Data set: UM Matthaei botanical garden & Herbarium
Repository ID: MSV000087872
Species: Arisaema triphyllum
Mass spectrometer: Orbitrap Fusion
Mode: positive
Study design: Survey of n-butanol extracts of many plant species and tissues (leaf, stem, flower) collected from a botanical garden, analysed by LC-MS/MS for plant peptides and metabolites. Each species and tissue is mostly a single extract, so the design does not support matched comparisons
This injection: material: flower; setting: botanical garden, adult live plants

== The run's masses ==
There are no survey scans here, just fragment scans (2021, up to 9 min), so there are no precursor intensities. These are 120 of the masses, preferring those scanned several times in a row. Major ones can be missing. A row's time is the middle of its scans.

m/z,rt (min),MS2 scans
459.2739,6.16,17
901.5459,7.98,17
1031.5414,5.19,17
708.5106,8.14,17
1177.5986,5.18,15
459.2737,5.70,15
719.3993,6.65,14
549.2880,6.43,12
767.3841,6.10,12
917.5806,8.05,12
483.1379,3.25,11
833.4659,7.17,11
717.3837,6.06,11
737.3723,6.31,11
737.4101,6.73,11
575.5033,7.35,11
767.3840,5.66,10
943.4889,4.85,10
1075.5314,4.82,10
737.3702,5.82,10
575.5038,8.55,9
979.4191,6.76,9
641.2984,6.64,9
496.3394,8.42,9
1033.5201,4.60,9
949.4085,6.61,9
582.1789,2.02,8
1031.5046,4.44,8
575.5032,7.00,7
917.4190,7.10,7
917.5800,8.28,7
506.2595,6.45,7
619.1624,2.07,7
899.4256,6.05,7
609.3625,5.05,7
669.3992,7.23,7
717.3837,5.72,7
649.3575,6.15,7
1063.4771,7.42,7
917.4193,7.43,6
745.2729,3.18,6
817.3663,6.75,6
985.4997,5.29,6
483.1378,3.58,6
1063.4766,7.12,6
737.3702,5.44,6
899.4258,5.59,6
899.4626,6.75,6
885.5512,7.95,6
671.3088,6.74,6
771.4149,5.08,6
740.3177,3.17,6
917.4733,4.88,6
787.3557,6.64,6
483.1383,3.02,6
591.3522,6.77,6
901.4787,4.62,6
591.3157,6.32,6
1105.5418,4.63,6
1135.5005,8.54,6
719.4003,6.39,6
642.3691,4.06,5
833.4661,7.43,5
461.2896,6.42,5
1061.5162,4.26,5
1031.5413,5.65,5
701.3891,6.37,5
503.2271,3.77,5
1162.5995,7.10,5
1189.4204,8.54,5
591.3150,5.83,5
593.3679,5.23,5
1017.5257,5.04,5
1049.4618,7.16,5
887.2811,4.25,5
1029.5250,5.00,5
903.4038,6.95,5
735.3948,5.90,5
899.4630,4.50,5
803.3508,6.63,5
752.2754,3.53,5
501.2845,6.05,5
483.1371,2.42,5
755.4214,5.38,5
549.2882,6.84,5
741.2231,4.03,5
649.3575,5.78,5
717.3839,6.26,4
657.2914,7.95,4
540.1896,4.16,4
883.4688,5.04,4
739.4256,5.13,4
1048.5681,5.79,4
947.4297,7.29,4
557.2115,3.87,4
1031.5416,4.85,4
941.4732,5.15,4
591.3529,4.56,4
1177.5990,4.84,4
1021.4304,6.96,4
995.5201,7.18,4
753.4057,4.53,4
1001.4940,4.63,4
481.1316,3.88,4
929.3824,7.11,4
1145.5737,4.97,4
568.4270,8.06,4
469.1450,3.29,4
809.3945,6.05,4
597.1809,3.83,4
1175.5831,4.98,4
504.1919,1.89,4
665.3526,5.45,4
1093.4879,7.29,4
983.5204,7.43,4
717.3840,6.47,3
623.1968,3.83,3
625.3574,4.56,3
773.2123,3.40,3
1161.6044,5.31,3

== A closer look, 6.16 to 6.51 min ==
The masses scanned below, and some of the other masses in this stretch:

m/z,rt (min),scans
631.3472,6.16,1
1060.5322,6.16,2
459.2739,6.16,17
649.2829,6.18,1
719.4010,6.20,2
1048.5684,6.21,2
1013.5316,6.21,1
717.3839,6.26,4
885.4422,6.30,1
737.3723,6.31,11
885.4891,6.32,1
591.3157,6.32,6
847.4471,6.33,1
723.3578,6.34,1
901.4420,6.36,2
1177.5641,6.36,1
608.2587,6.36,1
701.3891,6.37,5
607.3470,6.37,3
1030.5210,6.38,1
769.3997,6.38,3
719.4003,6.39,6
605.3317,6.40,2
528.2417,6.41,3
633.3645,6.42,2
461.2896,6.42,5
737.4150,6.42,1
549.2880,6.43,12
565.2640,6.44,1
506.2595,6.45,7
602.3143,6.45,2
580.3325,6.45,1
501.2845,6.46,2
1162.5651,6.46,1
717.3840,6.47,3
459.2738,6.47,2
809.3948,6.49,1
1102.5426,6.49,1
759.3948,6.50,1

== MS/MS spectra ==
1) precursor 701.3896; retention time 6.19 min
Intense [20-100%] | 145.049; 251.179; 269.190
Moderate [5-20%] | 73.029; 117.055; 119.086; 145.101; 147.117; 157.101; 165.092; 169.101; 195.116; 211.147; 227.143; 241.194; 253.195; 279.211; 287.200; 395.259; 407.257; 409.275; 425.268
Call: Ion formula probably C39H57O11+.
Annotated peaks: 425.268 = C27H37O4+ | 409.275 = C27H37O3+ | 407.257 = C27H35O3+ | 395.259 = C26H35O3+ | 279.211 = C21H27+ | 253.195 = C19H25+ | 227.143 = C16H19O+ | 211.147 = C16H19+ | 169.101 = C13H13+ | 165.092 = C10H13O2+ | 157.101 = C12H13+ | 147.117 = C11H15+ | 145.101 = C11H13+ | 119.086 = C9H11+ | 117.055 = C5H9O3+ | 73.029 = C3H5O2+

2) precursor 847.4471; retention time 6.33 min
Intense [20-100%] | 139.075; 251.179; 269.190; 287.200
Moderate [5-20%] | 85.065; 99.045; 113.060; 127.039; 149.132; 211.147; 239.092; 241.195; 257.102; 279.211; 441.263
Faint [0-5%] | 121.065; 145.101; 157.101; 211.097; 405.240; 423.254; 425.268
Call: By mass alone: 149.132 C11H17+, 139.075 C8H11O2+, 113.060 C6H9O2+, 85.065 C5H9O+.

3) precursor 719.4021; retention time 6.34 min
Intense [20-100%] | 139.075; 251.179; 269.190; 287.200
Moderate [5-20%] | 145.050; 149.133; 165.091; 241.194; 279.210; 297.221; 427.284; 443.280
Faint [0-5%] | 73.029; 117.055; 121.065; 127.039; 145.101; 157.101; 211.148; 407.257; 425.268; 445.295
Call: By mass alone: 149.133 C11H17+.

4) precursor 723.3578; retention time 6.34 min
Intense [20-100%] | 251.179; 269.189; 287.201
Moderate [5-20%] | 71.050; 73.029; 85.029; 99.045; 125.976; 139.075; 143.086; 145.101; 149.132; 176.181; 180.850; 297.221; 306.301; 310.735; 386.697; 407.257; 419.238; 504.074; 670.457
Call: Ion formula probably C37H55O14+.
Annotated peaks: 407.257 = C27H35O3+ | 297.221 = C21H29O+ | 149.132 = C11H17+ | 145.101 = C11H13+ | 143.086 = C11H11+ | 139.075 = C8H11O2+ | 99.045 = C5H7O2+ | 85.029 = C4H5O2+ | 73.029 = C3H5O2+ | 71.050 = C4H7O+

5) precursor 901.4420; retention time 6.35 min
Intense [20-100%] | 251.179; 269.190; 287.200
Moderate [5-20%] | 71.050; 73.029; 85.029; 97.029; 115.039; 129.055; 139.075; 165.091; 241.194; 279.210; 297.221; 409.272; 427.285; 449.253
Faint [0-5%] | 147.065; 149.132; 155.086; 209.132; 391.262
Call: Likely formula C44H68O19 ([M+H]+, ion C44H69O19+).
Annotated peaks: 449.253 = C25H37O7+ | 427.285 = C27H39O4+ | 391.262 = C27H35O2+ | 297.221 = C21H29O+ | 279.210 = C21H27+ | 241.194 = C18H25+ | 165.091 = C10H13O2+ | 139.075 = C8H11O2+ | 115.039 = C5H7O3+ | 97.029 = C5H5O2+ | 85.029 = C4H5O2+ | 73.029 = C3H5O2+ | 71.050 = C4H7O+

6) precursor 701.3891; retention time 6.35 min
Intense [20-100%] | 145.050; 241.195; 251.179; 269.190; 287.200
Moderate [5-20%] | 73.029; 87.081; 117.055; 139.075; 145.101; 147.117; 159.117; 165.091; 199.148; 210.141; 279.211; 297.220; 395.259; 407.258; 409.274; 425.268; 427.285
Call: Ion formula probably C39H57O11+.
Annotated peaks: 427.285 = C27H39O4+ | 425.268 = C27H37O4+ | 409.274 = C27H37O3+ | 407.258 = C27H35O3+ | 395.259 = C26H35O3+ | 297.220 = C21H29O+ | 279.211 = C21H27+ | 241.195 = C18H25+ | 199.148 = C15H19+ | 165.091 = C10H13O2+ | 159.117 = C12H15+ | 147.117 = C11H15+ | 145.101 = C11H13+ | 139.075 = C8H11O2+ | 117.055 = C5H9O3+ | 87.081 = C5H11O+ | 73.029 = C3H5O2+

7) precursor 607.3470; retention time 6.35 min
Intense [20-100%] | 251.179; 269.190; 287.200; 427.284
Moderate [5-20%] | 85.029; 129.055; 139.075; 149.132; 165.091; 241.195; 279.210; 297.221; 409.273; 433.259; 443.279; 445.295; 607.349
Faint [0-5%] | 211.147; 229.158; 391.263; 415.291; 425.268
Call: Likely formula C33H50O10 ([M+H]+, ion C33H51O10+). Likely class: Steroids and steroid derivatives.
Annotated peaks: 607.349 = precursor | 445.295 = C27H41O5+ | 443.279 = C27H39O5+ | 433.259 = C25H37O6+ | 427.284 = C27H39O4+ | 409.273 = C27H37O3+ | 297.221 = C21H29O+ | 279.210 = C21H27+ | 241.195 = C18H25+ | 229.158 = C16H21O+ | 165.091 = C10H13O2+ | 149.132 = C11H17+ | 139.075 = C8H11O2+ | 85.029 = C4H5O2+

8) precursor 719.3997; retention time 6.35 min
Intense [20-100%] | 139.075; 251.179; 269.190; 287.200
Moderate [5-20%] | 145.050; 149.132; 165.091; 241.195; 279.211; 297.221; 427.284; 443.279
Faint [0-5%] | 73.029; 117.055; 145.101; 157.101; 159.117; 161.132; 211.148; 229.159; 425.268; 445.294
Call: Ion formula probably C39H59O12+. A better scan would help confirm this.
Annotated peaks: 443.279 = C27H39O5+ | 427.284 = C27H39O4+ | 297.221 = C21H29O+ | 279.211 = C21H27+ | 241.195 = C18H25+ | 165.091 = C10H13O2+ | 149.132 = C11H17+ | 139.075 = C8H11O2+ | 73.029 = C3H5O2+

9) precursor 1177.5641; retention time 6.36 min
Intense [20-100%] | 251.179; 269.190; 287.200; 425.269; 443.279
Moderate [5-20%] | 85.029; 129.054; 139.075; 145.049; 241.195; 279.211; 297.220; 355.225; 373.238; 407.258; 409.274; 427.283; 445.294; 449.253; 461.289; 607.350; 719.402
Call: Ion formula probably C56H89O26+.
Annotated peaks: 719.402 = C39H59O12+ | 461.289 = C27H41O6+ | 449.253 = C25H37O7+ | 445.294 = C27H41O5+ | 443.279 = C27H39O5+ | 427.283 = C27H39O4+ | 425.269 = C27H37O4+ | 409.274 = C27H37O3+ | 407.258 = C27H35O3+ | 373.238 = C23H33O4+ | 279.211 = C21H27+ | 241.195 = C18H25+ | 139.075 = C8H11O2+ | 85.029 = C4H5O2+

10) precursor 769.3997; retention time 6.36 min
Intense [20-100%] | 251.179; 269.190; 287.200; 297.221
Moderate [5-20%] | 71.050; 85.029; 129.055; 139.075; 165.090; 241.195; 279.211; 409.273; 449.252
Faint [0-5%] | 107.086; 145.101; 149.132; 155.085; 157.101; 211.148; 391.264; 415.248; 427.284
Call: Composition C39H61O15+; not identified further.
Annotated peaks: 449.252 = C25H37O7+ | 415.248 = C25H35O5+ | 409.273 = C27H37O3+ | 391.264 = C27H35O2+ | 297.221 = C21H29O+ | 279.211 = C21H27+ | 241.195 = C18H25+ | 211.148 = C16H19+ | 165.090 = C10H13O2+ | 157.101 = C12H13+ | 155.085 = C12H11+ | 149.132 = C11H17+ | 139.075 = C8H11O2+ | 85.029 = C4H5O2+ | 71.050 = C4H7O+

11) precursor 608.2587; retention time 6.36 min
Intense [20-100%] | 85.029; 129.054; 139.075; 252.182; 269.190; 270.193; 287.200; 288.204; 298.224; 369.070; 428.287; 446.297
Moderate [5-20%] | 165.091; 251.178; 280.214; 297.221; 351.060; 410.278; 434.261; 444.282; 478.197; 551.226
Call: Ion formula probably C27H41F3N3O7S+. A better scan would help confirm this.
Annotated peaks: 446.297 = C26H38F2N3O+ | 434.261 = C24H34F2N3O2+ | 410.278 = C23H35F3N3+ | 369.070 = C13H17F2NO7S+• | 297.221 = C21H29O+ | 280.214 = C16H28N2O2+• | 165.091 = C10H13O2+ | 139.075 = C8H11O2+ | 85.029 = C4H5O2+
Chance of each structure for C27H40F3N3O7S [M+H]+: CC1CN(C(C)COS(=O)(=O)O)C(=O)c2cc(NC(=O)CCC(F)(F)F)ccc2OC1CN(C)CC1CCCCC1 (in silico): 12% | something else: 88%

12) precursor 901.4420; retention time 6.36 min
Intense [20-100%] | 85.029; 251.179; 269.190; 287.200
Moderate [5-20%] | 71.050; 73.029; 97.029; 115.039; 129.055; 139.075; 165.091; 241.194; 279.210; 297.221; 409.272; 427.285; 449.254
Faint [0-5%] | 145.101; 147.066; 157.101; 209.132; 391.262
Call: Composition C44H69O19+; not identified further.
Annotated peaks: 449.254 = C25H37O7+ | 427.285 = C27H39O4+ | 297.221 = C21H29O+ | 279.210 = C21H27+ | 241.194 = C18H25+ | 165.091 = C10H13O2+ | 147.066 = C6H11O4+ | 139.075 = C8H11O2+ | 115.039 = C5H7O3+ | 97.029 = C5H5O2+ | 85.029 = C4H5O2+ | 73.029 = C3H5O2+ | 71.050 = C4H7O+

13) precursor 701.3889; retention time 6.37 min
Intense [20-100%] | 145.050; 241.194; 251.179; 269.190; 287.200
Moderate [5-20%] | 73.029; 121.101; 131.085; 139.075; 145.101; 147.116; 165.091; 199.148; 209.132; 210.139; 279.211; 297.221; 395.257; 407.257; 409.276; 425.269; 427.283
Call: Ion formula probably C39H57O11+.
Annotated peaks: 427.283 = C27H39O4+ | 425.269 = C27H37O4+ | 407.257 = C27H35O3+ | 395.257 = C26H35O3+ | 297.221 = C21H29O+ | 279.211 = C21H27+ | 241.194 = C18H25+ | 209.132 = C16H17+ | 199.148 = C15H19+ | 165.091 = C10H13O2+ | 147.116 = C11H15+ | 145.101 = C11H13+ | 139.075 = C8H11O2+ | 131.085 = C10H11+ | 121.101 = C9H13+ | 73.029 = C3H5O2+

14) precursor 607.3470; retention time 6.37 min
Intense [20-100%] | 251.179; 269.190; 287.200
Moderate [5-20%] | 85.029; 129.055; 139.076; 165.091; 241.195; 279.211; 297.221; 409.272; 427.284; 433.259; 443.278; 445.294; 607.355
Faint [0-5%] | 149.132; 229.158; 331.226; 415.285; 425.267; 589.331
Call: Likely formula C33H50O10 ([M+H]+, ion C33H51O10+).
Annotated peaks: 607.355 = precursor | 445.294 = C27H41O5+ | 433.259 = C25H37O6+ | 427.284 = C27H39O4+ | 297.221 = C21H29O+ | 279.211 = C21H27+ | 241.195 = C18H25+ | 229.158 = C16H21O+ | 165.091 = C10H13O2+ | 149.132 = C11H17+ | 139.076 = C8H11O2+ | 85.029 = C4H5O2+

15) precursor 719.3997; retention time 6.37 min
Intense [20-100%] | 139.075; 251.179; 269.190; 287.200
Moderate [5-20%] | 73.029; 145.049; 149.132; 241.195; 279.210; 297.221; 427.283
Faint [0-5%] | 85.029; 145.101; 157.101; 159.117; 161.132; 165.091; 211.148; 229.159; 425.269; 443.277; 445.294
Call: Ion formula probably C39H59O12+. A better scan would help confirm this.
Annotated peaks: 425.269 = C27H37O4+ | 297.221 = C21H29O+ | 279.210 = C21H27+ | 241.195 = C18H25+ | 165.091 = C10H13O2+ | 149.132 = C11H17+ | 139.075 = C8H11O2+ | 73.029 = C3H5O2+

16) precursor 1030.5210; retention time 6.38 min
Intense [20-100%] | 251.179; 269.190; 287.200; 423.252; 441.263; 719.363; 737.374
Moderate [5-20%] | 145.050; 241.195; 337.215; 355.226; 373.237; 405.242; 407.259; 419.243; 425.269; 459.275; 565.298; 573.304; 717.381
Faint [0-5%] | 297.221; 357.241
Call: Ion formula probably C50H80NO21+.
Annotated peaks: 737.374 = C38H57O14+ | 719.363 = C38H55O13+ | 459.275 = C27H39O6+ | 441.263 = C27H37O5+ | 425.269 = C27H37O4+ | 423.252 = C27H35O4+ | 419.243 = C24H35O6+ | 407.259 = C27H35O3+ | 405.242 = C27H33O3+ | 373.237 = C23H33O4+ | 355.226 = C23H31O3+ | 337.215 = C23H29O2+ | 297.221 = C21H29O+ | 241.195 = C18H25+

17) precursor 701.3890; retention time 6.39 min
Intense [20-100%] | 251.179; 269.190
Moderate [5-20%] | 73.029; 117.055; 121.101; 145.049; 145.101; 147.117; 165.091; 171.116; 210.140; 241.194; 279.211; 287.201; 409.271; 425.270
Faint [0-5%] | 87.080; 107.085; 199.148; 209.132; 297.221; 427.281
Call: Ion formula probably C39H57O11+.
Annotated peaks: 425.270 = C27H37O4+ | 297.221 = C21H29O+ | 279.211 = C21H27+ | 209.132 = C16H17+ | 199.148 = C15H19+ | 171.116 = C13H15+ | 165.091 = C10H13O2+ | 147.117 = C11H15+ | 145.101 = C11H13+ | 121.101 = C9H13+ | 117.055 = C5H9O3+ | 107.085 = C8H11+ | 87.080 = C5H11O+ | 73.029 = C3H5O2+

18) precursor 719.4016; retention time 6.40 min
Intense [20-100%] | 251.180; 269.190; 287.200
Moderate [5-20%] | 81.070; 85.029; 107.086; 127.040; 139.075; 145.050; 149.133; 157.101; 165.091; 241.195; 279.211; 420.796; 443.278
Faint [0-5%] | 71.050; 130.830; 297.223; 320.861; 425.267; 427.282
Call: By mass alone: 165.091 C10H13O2+, 157.101 C12H13+, 107.086 C8H11+.

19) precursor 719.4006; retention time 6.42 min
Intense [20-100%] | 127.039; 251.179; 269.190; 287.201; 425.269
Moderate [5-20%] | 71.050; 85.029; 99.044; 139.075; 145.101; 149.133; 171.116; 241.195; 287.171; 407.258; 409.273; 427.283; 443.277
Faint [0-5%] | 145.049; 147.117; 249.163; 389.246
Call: Ion formula probably C39H59O12+. A better scan would help confirm this.
Annotated peaks: 427.283 = C27H39O4+ | 425.269 = C27H37O4+ | 409.273 = C27H37O3+ | 407.258 = C27H35O3+ | 249.163 = C19H21+ | 241.195 = C18H25+ | 171.116 = C13H15+ | 149.133 = C11H17+ | 147.117 = C11H15+ | 145.101 = C11H13+ | 139.075 = C8H11O2+ | 99.044 = C5H7O2+ | 85.029 = C4H5O2+ | 71.050 = C4H7O+

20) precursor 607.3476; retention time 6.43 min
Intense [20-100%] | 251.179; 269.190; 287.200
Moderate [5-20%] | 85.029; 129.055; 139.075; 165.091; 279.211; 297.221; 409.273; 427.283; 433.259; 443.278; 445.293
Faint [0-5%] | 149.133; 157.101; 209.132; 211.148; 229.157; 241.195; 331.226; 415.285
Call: Likely formula C33H50O10 ([M+H]+, ion C33H51O10+).
Annotated peaks: 443.278 = C27H39O5+ | 433.259 = C25H37O6+ | 427.283 = C27H39O4+ | 409.273 = C27H37O3+ | 297.221 = C21H29O+ | 279.211 = C21H27+ | 241.195 = C18H25+ | 165.091 = C10H13O2+ | 149.133 = C11H17+ | 139.075 = C8H11O2+ | 85.029 = C4H5O2+

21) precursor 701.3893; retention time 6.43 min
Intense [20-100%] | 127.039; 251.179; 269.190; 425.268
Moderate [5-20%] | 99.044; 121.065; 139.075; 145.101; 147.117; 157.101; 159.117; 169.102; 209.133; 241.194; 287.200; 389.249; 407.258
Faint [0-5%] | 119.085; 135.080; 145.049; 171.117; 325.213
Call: Ion formula probably C39H57O11+.
Annotated peaks: 425.268 = C27H37O4+ | 407.258 = C27H35O3+ | 241.194 = C18H25+ | 209.133 = C16H17+ | 171.117 = C13H15+ | 169.102 = C13H13+ | 159.117 = C12H15+ | 157.101 = C12H13+ | 147.117 = C11H15+ | 145.101 = C11H13+ | 139.075 = C8H11O2+ | 135.080 = C9H11O+ | 121.065 = C8H9O+ | 119.085 = C9H11+ | 99.044 = C5H7O2+

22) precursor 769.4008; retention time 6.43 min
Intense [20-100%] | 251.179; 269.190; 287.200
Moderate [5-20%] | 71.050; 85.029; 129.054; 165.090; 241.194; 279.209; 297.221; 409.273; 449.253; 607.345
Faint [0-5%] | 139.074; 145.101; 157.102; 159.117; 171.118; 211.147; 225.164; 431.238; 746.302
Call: Composition C39H61O15+; not identified further.
Annotated peaks: 449.253 = C25H37O7+ | 409.273 = C27H37O3+ | 297.221 = C21H29O+ | 241.194 = C18H25+ | 159.117 = C12H15+ | 139.074 = C8H11O2+ | 85.029 = C4H5O2+ | 71.050 = C4H7O+

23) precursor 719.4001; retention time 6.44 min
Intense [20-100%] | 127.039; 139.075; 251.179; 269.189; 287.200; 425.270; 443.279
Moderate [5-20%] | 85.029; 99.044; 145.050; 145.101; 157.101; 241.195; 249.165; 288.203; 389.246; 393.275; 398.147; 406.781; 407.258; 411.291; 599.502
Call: By mass alone: 157.101 C12H13+, 145.101 C11H13+, 99.044 C5H7O2+, 85.029 C4H5O2+.

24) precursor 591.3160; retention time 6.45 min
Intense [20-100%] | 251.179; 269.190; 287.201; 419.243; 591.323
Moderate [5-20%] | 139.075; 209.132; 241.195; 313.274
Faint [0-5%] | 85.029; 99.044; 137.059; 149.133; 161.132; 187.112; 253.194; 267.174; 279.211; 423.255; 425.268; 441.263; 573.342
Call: Composition C32H47O10+; not identified further.
Annotated peaks: 591.323 = precursor | 425.268 = C27H37O4+ | 419.243 = C24H35O6+ | 313.274 = C19H37O3+ | 279.211 = C21H27+ | 267.174 = C19H23O+ | 253.194 = C19H25+ | 241.195 = C18H25+ | 209.132 = C16H17+ | 149.133 = C11H17+ | 139.075 = C8H11O2+ | 99.044 = C5H7O2+

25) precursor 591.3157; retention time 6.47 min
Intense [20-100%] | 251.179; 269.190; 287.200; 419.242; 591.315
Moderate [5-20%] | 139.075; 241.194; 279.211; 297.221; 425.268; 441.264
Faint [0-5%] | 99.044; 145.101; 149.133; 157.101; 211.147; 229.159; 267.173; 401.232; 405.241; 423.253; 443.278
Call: Composition C32H47O10+; not identified further.
Annotated peaks: 591.315 = precursor | 441.264 = C27H37O5+ | 425.268 = C27H37O4+ | 423.253 = C27H35O4+ | 419.242 = C24H35O6+ | 297.221 = C21H29O+ | 279.211 = C21H27+ | 267.173 = C19H23O+ | 241.194 = C18H25+ | 149.133 = C11H17+ | 139.075 = C8H11O2+ | 99.044 = C5H7O2+

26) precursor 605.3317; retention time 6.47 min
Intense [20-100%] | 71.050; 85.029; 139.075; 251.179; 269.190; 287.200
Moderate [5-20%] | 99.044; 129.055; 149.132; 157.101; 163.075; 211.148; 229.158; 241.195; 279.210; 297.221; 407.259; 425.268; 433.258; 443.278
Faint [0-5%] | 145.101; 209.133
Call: Composition C33H49O10+; not identified further. Likely class: Steroids and steroid derivatives.
Annotated peaks: 443.278 = C27H39O5+ | 433.258 = C25H37O6+ | 425.268 = C27H37O4+ | 407.259 = C27H35O3+ | 297.221 = C21H29O+ | 279.210 = C21H27+ | 241.195 = C18H25+ | 229.158 = C16H21O+ | 211.148 = C16H19+ | 209.133 = C16H17+ | 163.075 = C10H11O2+ | 157.101 = C12H13+ | 149.132 = C11H17+ | 145.101 = C11H13+ | 139.075 = C8H11O2+ | 99.044 = C5H7O2+ | 85.029 = C4H5O2+ | 71.050 = C4H7O+

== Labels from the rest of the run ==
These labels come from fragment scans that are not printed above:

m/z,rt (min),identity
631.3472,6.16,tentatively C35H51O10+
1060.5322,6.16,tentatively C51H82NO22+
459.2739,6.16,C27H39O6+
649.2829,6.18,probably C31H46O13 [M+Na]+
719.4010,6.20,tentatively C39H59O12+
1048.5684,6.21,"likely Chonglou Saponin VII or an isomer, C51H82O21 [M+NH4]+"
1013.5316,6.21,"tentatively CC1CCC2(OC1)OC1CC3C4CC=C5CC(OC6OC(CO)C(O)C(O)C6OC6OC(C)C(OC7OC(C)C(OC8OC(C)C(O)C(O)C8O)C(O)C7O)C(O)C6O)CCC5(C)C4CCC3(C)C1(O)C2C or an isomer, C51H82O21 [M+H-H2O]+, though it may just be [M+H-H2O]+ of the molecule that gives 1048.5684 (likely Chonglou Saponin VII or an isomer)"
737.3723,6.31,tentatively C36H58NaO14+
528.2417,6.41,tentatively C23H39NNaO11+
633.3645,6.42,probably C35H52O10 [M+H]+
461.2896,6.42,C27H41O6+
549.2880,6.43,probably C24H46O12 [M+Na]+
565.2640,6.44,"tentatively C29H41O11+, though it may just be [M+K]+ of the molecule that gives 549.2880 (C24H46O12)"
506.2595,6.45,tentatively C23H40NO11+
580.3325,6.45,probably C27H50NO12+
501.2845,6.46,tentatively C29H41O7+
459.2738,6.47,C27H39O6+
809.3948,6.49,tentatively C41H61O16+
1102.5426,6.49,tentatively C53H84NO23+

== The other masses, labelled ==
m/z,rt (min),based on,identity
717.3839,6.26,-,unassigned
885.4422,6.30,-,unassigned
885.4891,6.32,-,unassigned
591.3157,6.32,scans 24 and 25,C32H47O10+
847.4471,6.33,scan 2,unassigned
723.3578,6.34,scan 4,tentatively C37H55O14+
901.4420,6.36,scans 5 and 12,probably C44H68O19 [M+H]+
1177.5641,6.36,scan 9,tentatively C56H89O26+
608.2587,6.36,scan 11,tentatively C27H41F3N3O7S+
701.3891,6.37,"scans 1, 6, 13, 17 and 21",tentatively C39H57O11+
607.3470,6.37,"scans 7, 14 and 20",probably C33H50O10 [M+H]+
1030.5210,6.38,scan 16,tentatively C50H80NO21+
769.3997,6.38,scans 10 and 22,C39H61O15+
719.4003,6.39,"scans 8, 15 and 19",tentatively C39H59O12+
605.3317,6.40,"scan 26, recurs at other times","C33H49O10+ (perhaps background, or a peak's tail)"
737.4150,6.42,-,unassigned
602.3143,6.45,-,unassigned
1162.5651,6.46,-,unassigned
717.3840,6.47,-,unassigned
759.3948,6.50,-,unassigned